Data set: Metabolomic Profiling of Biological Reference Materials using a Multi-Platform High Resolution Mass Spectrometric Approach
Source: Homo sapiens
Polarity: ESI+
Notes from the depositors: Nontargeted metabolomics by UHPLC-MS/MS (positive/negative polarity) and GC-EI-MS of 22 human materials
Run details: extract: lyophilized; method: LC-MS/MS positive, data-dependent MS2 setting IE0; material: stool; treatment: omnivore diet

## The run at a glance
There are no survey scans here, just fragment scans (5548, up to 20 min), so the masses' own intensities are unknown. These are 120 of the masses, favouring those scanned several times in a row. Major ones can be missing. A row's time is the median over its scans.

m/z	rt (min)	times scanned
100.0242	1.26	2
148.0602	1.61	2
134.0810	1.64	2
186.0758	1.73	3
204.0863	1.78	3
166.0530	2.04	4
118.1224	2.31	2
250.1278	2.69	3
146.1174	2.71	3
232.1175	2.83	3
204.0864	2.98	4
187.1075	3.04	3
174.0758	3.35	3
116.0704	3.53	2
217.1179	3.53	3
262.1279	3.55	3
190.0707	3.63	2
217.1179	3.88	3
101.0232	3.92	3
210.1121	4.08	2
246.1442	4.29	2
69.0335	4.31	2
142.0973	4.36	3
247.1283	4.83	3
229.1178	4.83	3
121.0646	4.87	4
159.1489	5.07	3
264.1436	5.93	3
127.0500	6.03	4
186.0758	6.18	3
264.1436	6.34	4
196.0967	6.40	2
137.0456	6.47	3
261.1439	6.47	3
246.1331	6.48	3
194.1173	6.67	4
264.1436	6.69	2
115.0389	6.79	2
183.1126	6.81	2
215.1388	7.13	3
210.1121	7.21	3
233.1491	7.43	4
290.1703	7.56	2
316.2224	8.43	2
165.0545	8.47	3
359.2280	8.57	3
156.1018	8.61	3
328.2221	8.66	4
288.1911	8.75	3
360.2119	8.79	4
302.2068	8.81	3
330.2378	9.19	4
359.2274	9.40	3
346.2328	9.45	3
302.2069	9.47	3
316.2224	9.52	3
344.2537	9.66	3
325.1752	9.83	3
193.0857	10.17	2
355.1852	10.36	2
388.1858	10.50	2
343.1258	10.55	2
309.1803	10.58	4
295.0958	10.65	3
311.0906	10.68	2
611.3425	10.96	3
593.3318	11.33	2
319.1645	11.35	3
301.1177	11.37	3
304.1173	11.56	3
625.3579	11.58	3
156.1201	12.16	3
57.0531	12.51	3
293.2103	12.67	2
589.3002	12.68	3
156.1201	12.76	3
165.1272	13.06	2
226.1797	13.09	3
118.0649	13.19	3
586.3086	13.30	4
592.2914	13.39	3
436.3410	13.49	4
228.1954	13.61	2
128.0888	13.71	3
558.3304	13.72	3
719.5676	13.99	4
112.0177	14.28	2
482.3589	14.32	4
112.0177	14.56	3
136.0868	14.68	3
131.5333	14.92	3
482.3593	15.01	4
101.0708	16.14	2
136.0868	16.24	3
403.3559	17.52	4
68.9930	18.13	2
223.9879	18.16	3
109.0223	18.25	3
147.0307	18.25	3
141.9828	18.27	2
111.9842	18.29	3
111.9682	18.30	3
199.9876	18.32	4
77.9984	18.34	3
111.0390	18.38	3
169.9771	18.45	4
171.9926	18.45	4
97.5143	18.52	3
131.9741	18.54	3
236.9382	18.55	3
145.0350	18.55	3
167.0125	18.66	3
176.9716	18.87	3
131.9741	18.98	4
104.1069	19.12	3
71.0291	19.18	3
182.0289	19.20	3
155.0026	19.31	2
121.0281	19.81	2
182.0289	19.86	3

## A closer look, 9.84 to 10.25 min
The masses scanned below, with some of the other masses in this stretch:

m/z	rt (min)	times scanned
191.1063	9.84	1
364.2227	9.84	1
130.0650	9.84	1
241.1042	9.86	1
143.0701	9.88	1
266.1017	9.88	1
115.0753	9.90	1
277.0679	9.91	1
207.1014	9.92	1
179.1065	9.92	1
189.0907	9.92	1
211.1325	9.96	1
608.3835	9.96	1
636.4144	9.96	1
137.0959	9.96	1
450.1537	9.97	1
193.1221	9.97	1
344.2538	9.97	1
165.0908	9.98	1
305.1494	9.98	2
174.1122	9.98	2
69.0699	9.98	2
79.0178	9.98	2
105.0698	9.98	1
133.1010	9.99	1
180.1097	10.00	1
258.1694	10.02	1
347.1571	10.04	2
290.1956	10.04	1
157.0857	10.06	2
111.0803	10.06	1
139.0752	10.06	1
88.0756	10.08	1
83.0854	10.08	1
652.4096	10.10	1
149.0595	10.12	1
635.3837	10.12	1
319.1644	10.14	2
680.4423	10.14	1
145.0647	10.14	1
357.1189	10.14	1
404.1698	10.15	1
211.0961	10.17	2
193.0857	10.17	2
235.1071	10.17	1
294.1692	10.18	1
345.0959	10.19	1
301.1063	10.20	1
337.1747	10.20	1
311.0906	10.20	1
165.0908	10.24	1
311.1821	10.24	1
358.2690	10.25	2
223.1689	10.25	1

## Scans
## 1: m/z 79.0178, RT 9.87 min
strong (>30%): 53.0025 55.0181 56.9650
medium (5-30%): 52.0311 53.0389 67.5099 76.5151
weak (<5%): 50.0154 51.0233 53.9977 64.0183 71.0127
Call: Ion formula C5H3O+; adduct and structure open. Possibly formed in the source.

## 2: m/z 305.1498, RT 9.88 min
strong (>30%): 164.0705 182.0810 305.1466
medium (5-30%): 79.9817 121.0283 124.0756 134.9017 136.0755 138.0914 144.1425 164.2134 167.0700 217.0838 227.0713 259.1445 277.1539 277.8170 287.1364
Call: Neutral losses: CH2O2 to 259.1445. Formula candidates: C16H21N2O4+, score 0.75. Top candidate: [M+H]+ of C16H20N2O4. Under C16H21N2O4+: assigned product ions: 277.1539 C15H21N2O3+, 259.1445 C15H19N2O2+, 182.0810 C9H12NO3+, 167.0700 C9H11O3+, 164.0705 C9H10NO2+, 138.0914 C8H12NO+, 136.0755 C8H10NO+, 124.0756 C7H10NO+, 121.0283 C7H5O2+. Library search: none.

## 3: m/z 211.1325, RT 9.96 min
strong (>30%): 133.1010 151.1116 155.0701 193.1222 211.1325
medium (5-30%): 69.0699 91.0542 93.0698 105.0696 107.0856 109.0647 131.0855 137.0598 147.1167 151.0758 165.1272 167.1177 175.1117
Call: [M+H]+, C12H18O3, CCC=CCC1C(=O)CCC1CC(=O)O, Jasmonic acid [level 2]. Class: Lipids and lipid-like molecules / Fatty Acyls.
Assigned peaks: 69.0699: C5H9+ (*CC=CCC); 91.0542: C7H7+; 93.0698: C7H9+; 105.0696: C8H9+; 107.0856: C8H11+; 109.0647: C7H9O+; 131.0855: C10H11+; 133.1010: C10H13+; 137.0598: C8H9O2+; 147.1167: C11H15+; 151.0758: C9H11O2+; 151.1116: C10H15O+ (*C1CCC(=O)C1CC=CCC); 155.0701: C8H11O3+ (*CC1C(=O)CCC1CC(=O)O); 165.1272: C11H17O+; 175.1117: C12H15O+; 193.1222: C12H17O2+; 211.1325: C12H19O3+ precursor

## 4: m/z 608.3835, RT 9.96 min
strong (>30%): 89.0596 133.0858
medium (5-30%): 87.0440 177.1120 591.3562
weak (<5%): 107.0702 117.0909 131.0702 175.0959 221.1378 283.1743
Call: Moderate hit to HO-PEG13-OH, OCCOCCOCCOCCOCCOCCOCCOCCOCCOCCOCCOCCOCCO; C26H54O14 as [M+NH4]+. The formula is firmer than the structure.
Assigned peaks: 87.0440: C4H7O2+; 89.0596: C4H9O2+; 117.0909: C6H13O2+; 133.0858: C6H13O3+; 177.1120: C8H17O4+; 221.1378: C10H21O5+

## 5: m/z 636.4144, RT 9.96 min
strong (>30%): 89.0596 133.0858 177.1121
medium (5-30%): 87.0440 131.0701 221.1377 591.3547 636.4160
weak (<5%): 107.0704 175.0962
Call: Likely formula C28H58O14 ([M+NH4]+, ion C28H62NO14+). Class: Organooxygen compounds.
Assigned peaks: 87.0440: C4H7O2+; 89.0596: C4H9O2+; 131.0701: C6H11O3+; 133.0858: C6H13O3+; 175.0962: C8H15O4+; 177.1121: C8H17O4+; 221.1377: C10H21O5+; 636.4160: C28H62NO14+ precursor
Chance of each structure for C28H58O14 [M+NH4]+: CCOCCOCCOCCOCCOCCOCCOCCOCCOCCOCCOCCOCCOCCO (19%); OCCOCCOCCOCCOCCOCCOCCCCOCCOCCOCCOCCOCCOCCO (in silico) (13%); not listed (68%)

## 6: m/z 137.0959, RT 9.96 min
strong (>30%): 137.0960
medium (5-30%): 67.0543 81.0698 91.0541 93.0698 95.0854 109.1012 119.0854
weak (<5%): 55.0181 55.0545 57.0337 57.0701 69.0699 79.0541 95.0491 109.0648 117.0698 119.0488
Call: Ion formula C9H13O+; adduct and structure open.
Assigned peaks: 57.0701: C4H9+; 67.0543: C5H7+; 69.0699: C5H9+; 79.0541: C6H7+; 81.0698: C6H9+; 91.0541: C7H7+; 93.0698: C7H9+; 95.0491: C6H7O+; 95.0854: C7H11+; 109.0648: C7H9O+; 109.1012: C8H13+; 119.0854: C9H11+; 137.0960: C9H13O+ precursor

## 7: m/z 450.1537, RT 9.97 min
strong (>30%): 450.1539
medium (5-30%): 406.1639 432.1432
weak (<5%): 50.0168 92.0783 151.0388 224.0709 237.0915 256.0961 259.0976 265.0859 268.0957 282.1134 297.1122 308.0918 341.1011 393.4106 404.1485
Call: Likely formula C25H23NO7 ([M+H]+, ion C25H24NO7+).
Assigned peaks: 151.0388: C8H7O3+; 237.0915: C16H13O2+; 256.0961: C15H14NO3+; 265.0859: C17H13O3+; 268.0957: C16H14NO3+; 297.1122: C18H17O4+; 308.0918: C18H14NO4+; 341.1011: C19H17O6+; 404.1485: C24H22NO5+; 406.1639: C24H24NO5+; 432.1432: C25H22NO6+; 450.1539: C25H24NO7+ precursor

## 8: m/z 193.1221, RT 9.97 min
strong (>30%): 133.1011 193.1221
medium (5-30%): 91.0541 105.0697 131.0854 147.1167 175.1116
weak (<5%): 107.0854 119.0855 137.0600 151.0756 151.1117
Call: Ion formula C12H17O2+; adduct and structure open.
Assigned peaks: 91.0541: C7H7+; 105.0697: C8H9+; 131.0854: C10H11+; 133.1011: C10H13+; 147.1167: C11H15+; 175.1116: C12H15O+; 193.1221: C12H17O2+ precursor

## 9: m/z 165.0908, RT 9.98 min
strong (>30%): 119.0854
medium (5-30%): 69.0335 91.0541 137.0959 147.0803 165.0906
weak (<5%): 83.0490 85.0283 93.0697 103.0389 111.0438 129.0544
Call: Ion formula C10H13O2+; adduct and structure open. Possibly formed in the source.
Assigned peaks: 69.0335: C4H5O+; 83.0490: C5H7O+; 91.0541: C7H7+; 119.0854: C9H11+; 137.0959: C9H13O+; 147.0803: C10H11O+; 165.0906: C10H13O2+ precursor

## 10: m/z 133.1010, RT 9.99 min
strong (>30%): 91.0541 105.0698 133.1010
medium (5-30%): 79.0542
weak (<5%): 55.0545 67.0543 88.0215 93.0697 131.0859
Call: Ion formula C10H13+; adduct and structure open.
Assigned peaks: 55.0545: C4H7+; 67.0543: C5H7+; 79.0542: C6H7+; 91.0541: C7H7+; 105.0698: C8H9+; 133.1010: C10H13+ precursor

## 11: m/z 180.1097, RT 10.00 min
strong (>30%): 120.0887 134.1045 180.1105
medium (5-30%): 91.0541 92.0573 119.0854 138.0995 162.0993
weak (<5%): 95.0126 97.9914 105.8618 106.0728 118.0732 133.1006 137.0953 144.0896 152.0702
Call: Ion formula C11H15O2+; adduct and structure open. The selected precursor is its M+1 isotope peak.

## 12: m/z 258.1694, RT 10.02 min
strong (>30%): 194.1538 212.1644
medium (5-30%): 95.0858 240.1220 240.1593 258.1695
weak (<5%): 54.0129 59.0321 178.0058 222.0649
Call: Ion formula C13H24NO4+; adduct and structure open. Class: Carboxylic acids and derivatives.
Assigned peaks: 95.0858: C7H11+; 194.1538: C12H20NO+; 212.1644: C12H22NO2+; 240.1593: C13H22NO3+; 258.1695: C13H24NO4+ precursor

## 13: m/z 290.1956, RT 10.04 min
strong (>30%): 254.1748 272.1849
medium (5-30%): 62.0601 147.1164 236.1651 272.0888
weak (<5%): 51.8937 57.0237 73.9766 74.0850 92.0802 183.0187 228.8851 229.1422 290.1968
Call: Likely formula C14H27NO5 ([M+H]+, ion C14H28NO5+).
Assigned peaks: 62.0601: C2H8NO+; 147.1164: C11H15+; 229.1422: C12H21O4+; 236.1651: C14H22NO2+; 254.1748: C14H24NO3+; 272.1849: C14H26NO4+; 290.1968: C14H28NO5+ precursor

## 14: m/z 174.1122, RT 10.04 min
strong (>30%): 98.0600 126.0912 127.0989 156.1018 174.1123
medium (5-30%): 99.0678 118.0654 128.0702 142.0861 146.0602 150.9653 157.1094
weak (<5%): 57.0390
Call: Likely formula C8H15NO3 ([M+H]+, ion C8H16NO3+).
Assigned peaks: 98.0600: C5H8NO+; 126.0912: C7H12NO+; 128.0702: C6H10NO2+; 142.0861: C7H12NO2+; 156.1018: C8H14NO2+; 174.1123: C8H16NO3+ precursor

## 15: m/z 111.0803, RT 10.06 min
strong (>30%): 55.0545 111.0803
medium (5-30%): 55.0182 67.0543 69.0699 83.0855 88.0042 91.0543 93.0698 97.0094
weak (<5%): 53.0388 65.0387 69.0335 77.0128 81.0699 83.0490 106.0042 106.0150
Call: Ion formula C7H11O+; adduct and structure open.
Assigned peaks: 53.0388: C4H5+; 55.0182: C3H3O+; 55.0545: C4H7+; 67.0543: C5H7+; 69.0699: C5H9+; 83.0490: C5H7O+; 83.0855: C6H11+; 93.0698: C7H9+; 111.0803: C7H11O+ precursor

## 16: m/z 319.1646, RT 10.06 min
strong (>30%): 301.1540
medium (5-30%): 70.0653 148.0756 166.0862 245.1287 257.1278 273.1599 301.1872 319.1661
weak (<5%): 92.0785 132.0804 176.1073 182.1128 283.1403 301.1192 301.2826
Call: Likely formula C17H22N2O4 ([M+H]+, ion C17H23N2O4+).
Assigned peaks: 70.0653: C4H8N+; 148.0756: C9H10NO+; 166.0862: C9H12NO2+; 245.1287: C14H17N2O2+; 257.1278: C15H17N2O2+; 273.1599: C16H21N2O2+; 301.1540: C17H21N2O3+; 319.1661: C17H23N2O4+ precursor
Chance of each structure for C17H22N2O4 [M+H]+: CCc1c(Cc2[nH]c(C(=O)O)c(C)c2CC)[nH]c(C(=O)O)c1C (9%); C=CC1C(=CC2=C(C)C(CCCC(=O)O)C(=O)N2)NC(=O)C1C (in silico) (4%); not listed (87%)

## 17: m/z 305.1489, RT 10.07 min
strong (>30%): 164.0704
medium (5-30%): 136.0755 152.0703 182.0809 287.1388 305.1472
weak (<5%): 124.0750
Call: Ion formula C16H21N2O4+; adduct and structure open. Class: Pyridines and derivatives.
Assigned peaks: 136.0755: C8H10NO+; 152.0703: C8H10NO2+; 164.0704: C9H10NO2+; 182.0809: C9H12NO3+; 287.1388: C16H19N2O3+; 305.1472: C16H21N2O4+ precursor

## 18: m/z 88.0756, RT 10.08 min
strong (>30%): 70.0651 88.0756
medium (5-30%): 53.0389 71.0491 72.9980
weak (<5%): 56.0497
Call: Ion formula C4H10NO+; adduct and structure open. Possibly formed in the source.
Assigned peaks: 53.0389: C4H5+; 70.0651: C4H8N+; 71.0491: C4H7O+; 88.0756: C4H10NO+ precursor

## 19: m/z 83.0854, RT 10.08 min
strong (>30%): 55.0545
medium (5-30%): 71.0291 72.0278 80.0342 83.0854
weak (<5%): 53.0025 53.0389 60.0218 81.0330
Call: Ion formula C6H11+; adduct and structure open.
Assigned peaks: 55.0545: C4H7+; 83.0854: C6H11+ precursor
Chance of each structure for C6H12O [M+H-H2O]+: 3-Hexen-1-ol, CCC=CCCO (10%); 1-hexen-3-ol, C=CC(O)CCC (8%); Cyclohexanol, OC1CCCCC1 (6%); not listed (76%)

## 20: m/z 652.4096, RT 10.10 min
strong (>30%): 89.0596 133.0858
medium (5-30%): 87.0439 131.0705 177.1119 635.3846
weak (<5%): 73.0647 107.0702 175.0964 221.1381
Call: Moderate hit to HO-PEG14-OH, OCCOCCOCCOCCOCCOCCOCCOCCOCCOCCOCCOCCOCCOCCO; C28H58O15 as [M+NH4]+. The formula is firmer than the structure.
Assigned peaks: 73.0647: C4H9O+; 87.0439: C4H7O2+; 89.0596: C4H9O2+; 131.0705: C6H11O3+; 133.0858: C6H13O3+; 175.0964: C8H15O4+; 177.1119: C8H17O4+; 221.1381: C10H21O5+

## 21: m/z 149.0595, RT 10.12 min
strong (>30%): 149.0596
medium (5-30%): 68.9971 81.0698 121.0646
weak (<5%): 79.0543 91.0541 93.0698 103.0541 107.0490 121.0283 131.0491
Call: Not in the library, but it fragments like Isosafrole (CC=Cc1ccc2c(c1)OCO2) offset by -14.0157 = -CH2. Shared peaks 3, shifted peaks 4. Likely C9H8O2, observed as [M+H]+. Most simply one CH2 fewer (demethylated form or lower homolog), position undetermined. The link is tentative.
Assigned peaks: 68.9971: C3HO2+; 79.0543: C6H7+; 93.0698: C7H9+; 103.0541: C8H7+; 107.0490: C7H7O+; 121.0646: C8H9O+; 131.0491: C9H7O+; 149.0596: C9H9O2+ precursor

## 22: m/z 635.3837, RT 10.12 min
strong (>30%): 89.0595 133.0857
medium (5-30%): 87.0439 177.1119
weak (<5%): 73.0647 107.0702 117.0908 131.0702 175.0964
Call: Comes out with scan 20, and the two masses fit one molecule, C28H58O15, as [M+NH4]+ there and [M+H]+ here. Likely HO-PEG14-OH, OCCOCCOCCOCCOCCOCCOCCOCCOCCOCCOCCOCCOCCOCCO (C28H58O15, [M+H]+). Class: Organooxygen compounds.
Assigned peaks: 87.0439: C4H7O2+; 89.0595: C4H9O2+ (*CCOCCO); 133.0857: C6H13O3+ (*CCOCCOCCO); 177.1119: C8H17O4+ (*CCOCCOCCOCCO)
Chance of each structure for C28H58O15 [M+H]+: HO-PEG14-OH, OCCOCCOCCOCCOCCOCCOCCOCCOCCOCCOCCOCCOCCOCCO (83%); not listed (17%)

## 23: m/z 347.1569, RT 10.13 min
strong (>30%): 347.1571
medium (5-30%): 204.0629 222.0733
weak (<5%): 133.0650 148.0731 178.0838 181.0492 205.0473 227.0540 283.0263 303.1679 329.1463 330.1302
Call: Likely formula C16H24N2O5 ([M+Na]+, ion C16H24N2NaO5+).
Assigned peaks: 133.0650: C9H9O+; 148.0731: C7H11NNaO+; 181.0492: C9H9O4+; 204.0629: C9H11NNaO3+; 205.0473: C9H10NaO4+; 222.0733: C9H13NNaO4+; 303.1679: C15H24N2NaO3+; 329.1463: C16H22N2NaO4+; 330.1302: C16H21NNaO5+; 347.1571: C16H24N2NaO5+ precursor

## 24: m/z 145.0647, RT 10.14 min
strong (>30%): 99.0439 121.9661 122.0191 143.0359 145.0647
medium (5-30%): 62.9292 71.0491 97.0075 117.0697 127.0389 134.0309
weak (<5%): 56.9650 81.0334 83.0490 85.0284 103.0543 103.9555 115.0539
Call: Tentative composition C10H9O+. Some main peaks are unassigned, so the spectrum may be mixed.

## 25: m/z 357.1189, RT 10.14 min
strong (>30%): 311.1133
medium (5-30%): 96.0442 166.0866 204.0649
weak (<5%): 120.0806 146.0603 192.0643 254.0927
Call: Elutes with scan 16, and the two masses fit one molecule, C17H22N2O4, as [M+H]+ there and [M+K]+ here. Without that clue: Tentative composition C17H17N4O5+.
Assigned peaks: 96.0442: C5H6NO+; 120.0806: C8H10N+; 166.0866: C9H12NO2+; 204.0649: C11H10NO3+; 311.1133: C16H15N4O3+

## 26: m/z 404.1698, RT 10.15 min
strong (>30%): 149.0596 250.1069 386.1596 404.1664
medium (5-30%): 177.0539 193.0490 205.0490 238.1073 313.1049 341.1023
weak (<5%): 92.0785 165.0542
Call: Ion formula C21H26NO7+; adduct and structure open.
Assigned peaks: 149.0596: C9H9O2+; 177.0539: C10H9O3+; 193.0490: C10H9O4+; 205.0490: C11H9O4+; 238.1073: C12H16NO4+; 250.1069: C13H16NO4+; 341.1023: C19H17O6+; 386.1596: C21H24NO6+; 404.1664: C21H26NO7+ precursor

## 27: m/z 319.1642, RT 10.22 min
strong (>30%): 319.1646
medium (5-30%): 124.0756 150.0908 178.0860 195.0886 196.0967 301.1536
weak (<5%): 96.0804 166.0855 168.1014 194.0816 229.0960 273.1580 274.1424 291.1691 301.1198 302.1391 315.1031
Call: Ion formula C17H23N2O4+; adduct and structure open.
Assigned peaks: 96.0804: C6H10N+; 124.0756: C7H10NO+; 150.0908: C9H12NO+; 166.0855: C9H12NO2+; 168.1014: C9H14NO2+; 178.0860: C10H12NO2+; 194.0816: C10H12NO3+; 195.0886: C10H13NO3+•; 196.0967: C10H14NO3+; 229.0960: C13H13N2O2+; 291.1691: C16H23N2O3+; 301.1536: C17H21N2O3+; 302.1391: C17H20NO4+; 319.1646: C17H23N2O4+ precursor

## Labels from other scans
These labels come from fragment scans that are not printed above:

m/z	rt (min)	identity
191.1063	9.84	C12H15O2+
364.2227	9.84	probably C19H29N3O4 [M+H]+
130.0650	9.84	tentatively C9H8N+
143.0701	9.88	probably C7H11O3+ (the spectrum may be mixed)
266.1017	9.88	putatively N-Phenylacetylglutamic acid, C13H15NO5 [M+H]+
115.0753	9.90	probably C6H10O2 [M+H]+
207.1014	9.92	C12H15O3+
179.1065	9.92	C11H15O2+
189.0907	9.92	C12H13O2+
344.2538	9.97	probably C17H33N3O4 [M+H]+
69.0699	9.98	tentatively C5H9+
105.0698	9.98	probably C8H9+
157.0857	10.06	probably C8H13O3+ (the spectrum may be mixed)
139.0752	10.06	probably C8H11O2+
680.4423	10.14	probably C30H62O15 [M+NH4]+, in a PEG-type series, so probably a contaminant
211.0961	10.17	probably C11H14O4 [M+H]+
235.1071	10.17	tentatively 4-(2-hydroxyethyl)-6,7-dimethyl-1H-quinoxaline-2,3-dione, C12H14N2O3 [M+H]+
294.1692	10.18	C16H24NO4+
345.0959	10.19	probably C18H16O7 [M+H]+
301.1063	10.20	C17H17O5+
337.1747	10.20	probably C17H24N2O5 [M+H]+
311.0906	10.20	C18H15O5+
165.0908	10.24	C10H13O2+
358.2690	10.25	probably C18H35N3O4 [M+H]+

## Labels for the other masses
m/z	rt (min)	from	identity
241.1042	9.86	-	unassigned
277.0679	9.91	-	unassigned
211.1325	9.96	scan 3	putatively Jasmonic acid, C12H18O3 [M+H]+
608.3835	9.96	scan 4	tentatively HO-PEG13-OH or an isomer, C26H54O14 [M+NH4]+, usually a lab contaminant
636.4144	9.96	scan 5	probably C28H58O14 [M+NH4]+, in a PEG-type series, so probably a contaminant
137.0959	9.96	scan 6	C9H13O+
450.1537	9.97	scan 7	probably C25H23NO7 [M+H]+
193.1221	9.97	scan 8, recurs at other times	C12H17O2+ (perhaps background, or a peak's tail)
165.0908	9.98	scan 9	C10H13O2+
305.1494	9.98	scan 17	C16H21N2O4+
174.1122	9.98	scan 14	probably C8H15NO3 [M+H]+
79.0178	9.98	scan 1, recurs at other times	probably C5H3O+ (perhaps background, or a peak's tail)
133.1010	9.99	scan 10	C10H13+
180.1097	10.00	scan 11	perhaps an isotope peak of C11H15O2+
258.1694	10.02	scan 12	C13H24NO4+
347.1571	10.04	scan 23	probably C16H24N2O5 [M+Na]+
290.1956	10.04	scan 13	probably C14H27NO5 [M+H]+
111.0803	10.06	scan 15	C7H11O+
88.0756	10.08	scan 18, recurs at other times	C4H10NO+ (perhaps background, or a peak's tail)
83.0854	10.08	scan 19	C6H11+
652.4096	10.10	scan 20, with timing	probably [M+NH4]+ of the molecule that gives 635.3837 (likely HO-PEG14-OH), usually a lab contaminant
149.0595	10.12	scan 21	probably C9H8O2 [M+H]+
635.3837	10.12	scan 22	likely HO-PEG14-OH, C28H58O15 [M+H]+, usually a lab contaminant
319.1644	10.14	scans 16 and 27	probably C17H22N2O4 [M+H]+
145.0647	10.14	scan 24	tentatively C10H9O+ (the spectrum may be mixed)
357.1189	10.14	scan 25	tentatively C17H17N4O5+
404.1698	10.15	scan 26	C21H26NO7+
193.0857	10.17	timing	probably [M+H-H2O]+ of the molecule that gives 211.0961 (C11H14O4)
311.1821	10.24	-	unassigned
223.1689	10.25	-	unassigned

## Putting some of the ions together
- At 10.12 min, 2 masses probably come from one molecule, likely HO-PEG14-OH (C28H58O15), usually a lab contaminant: 635.3837 [M+H]+ and 652.4096 [M+NH4]+.
- At 10.17 min, 2 masses probably come from one molecule, C11H14O4: 211.0961 [M+H]+ and 193.0857 [M+H-H2O]+.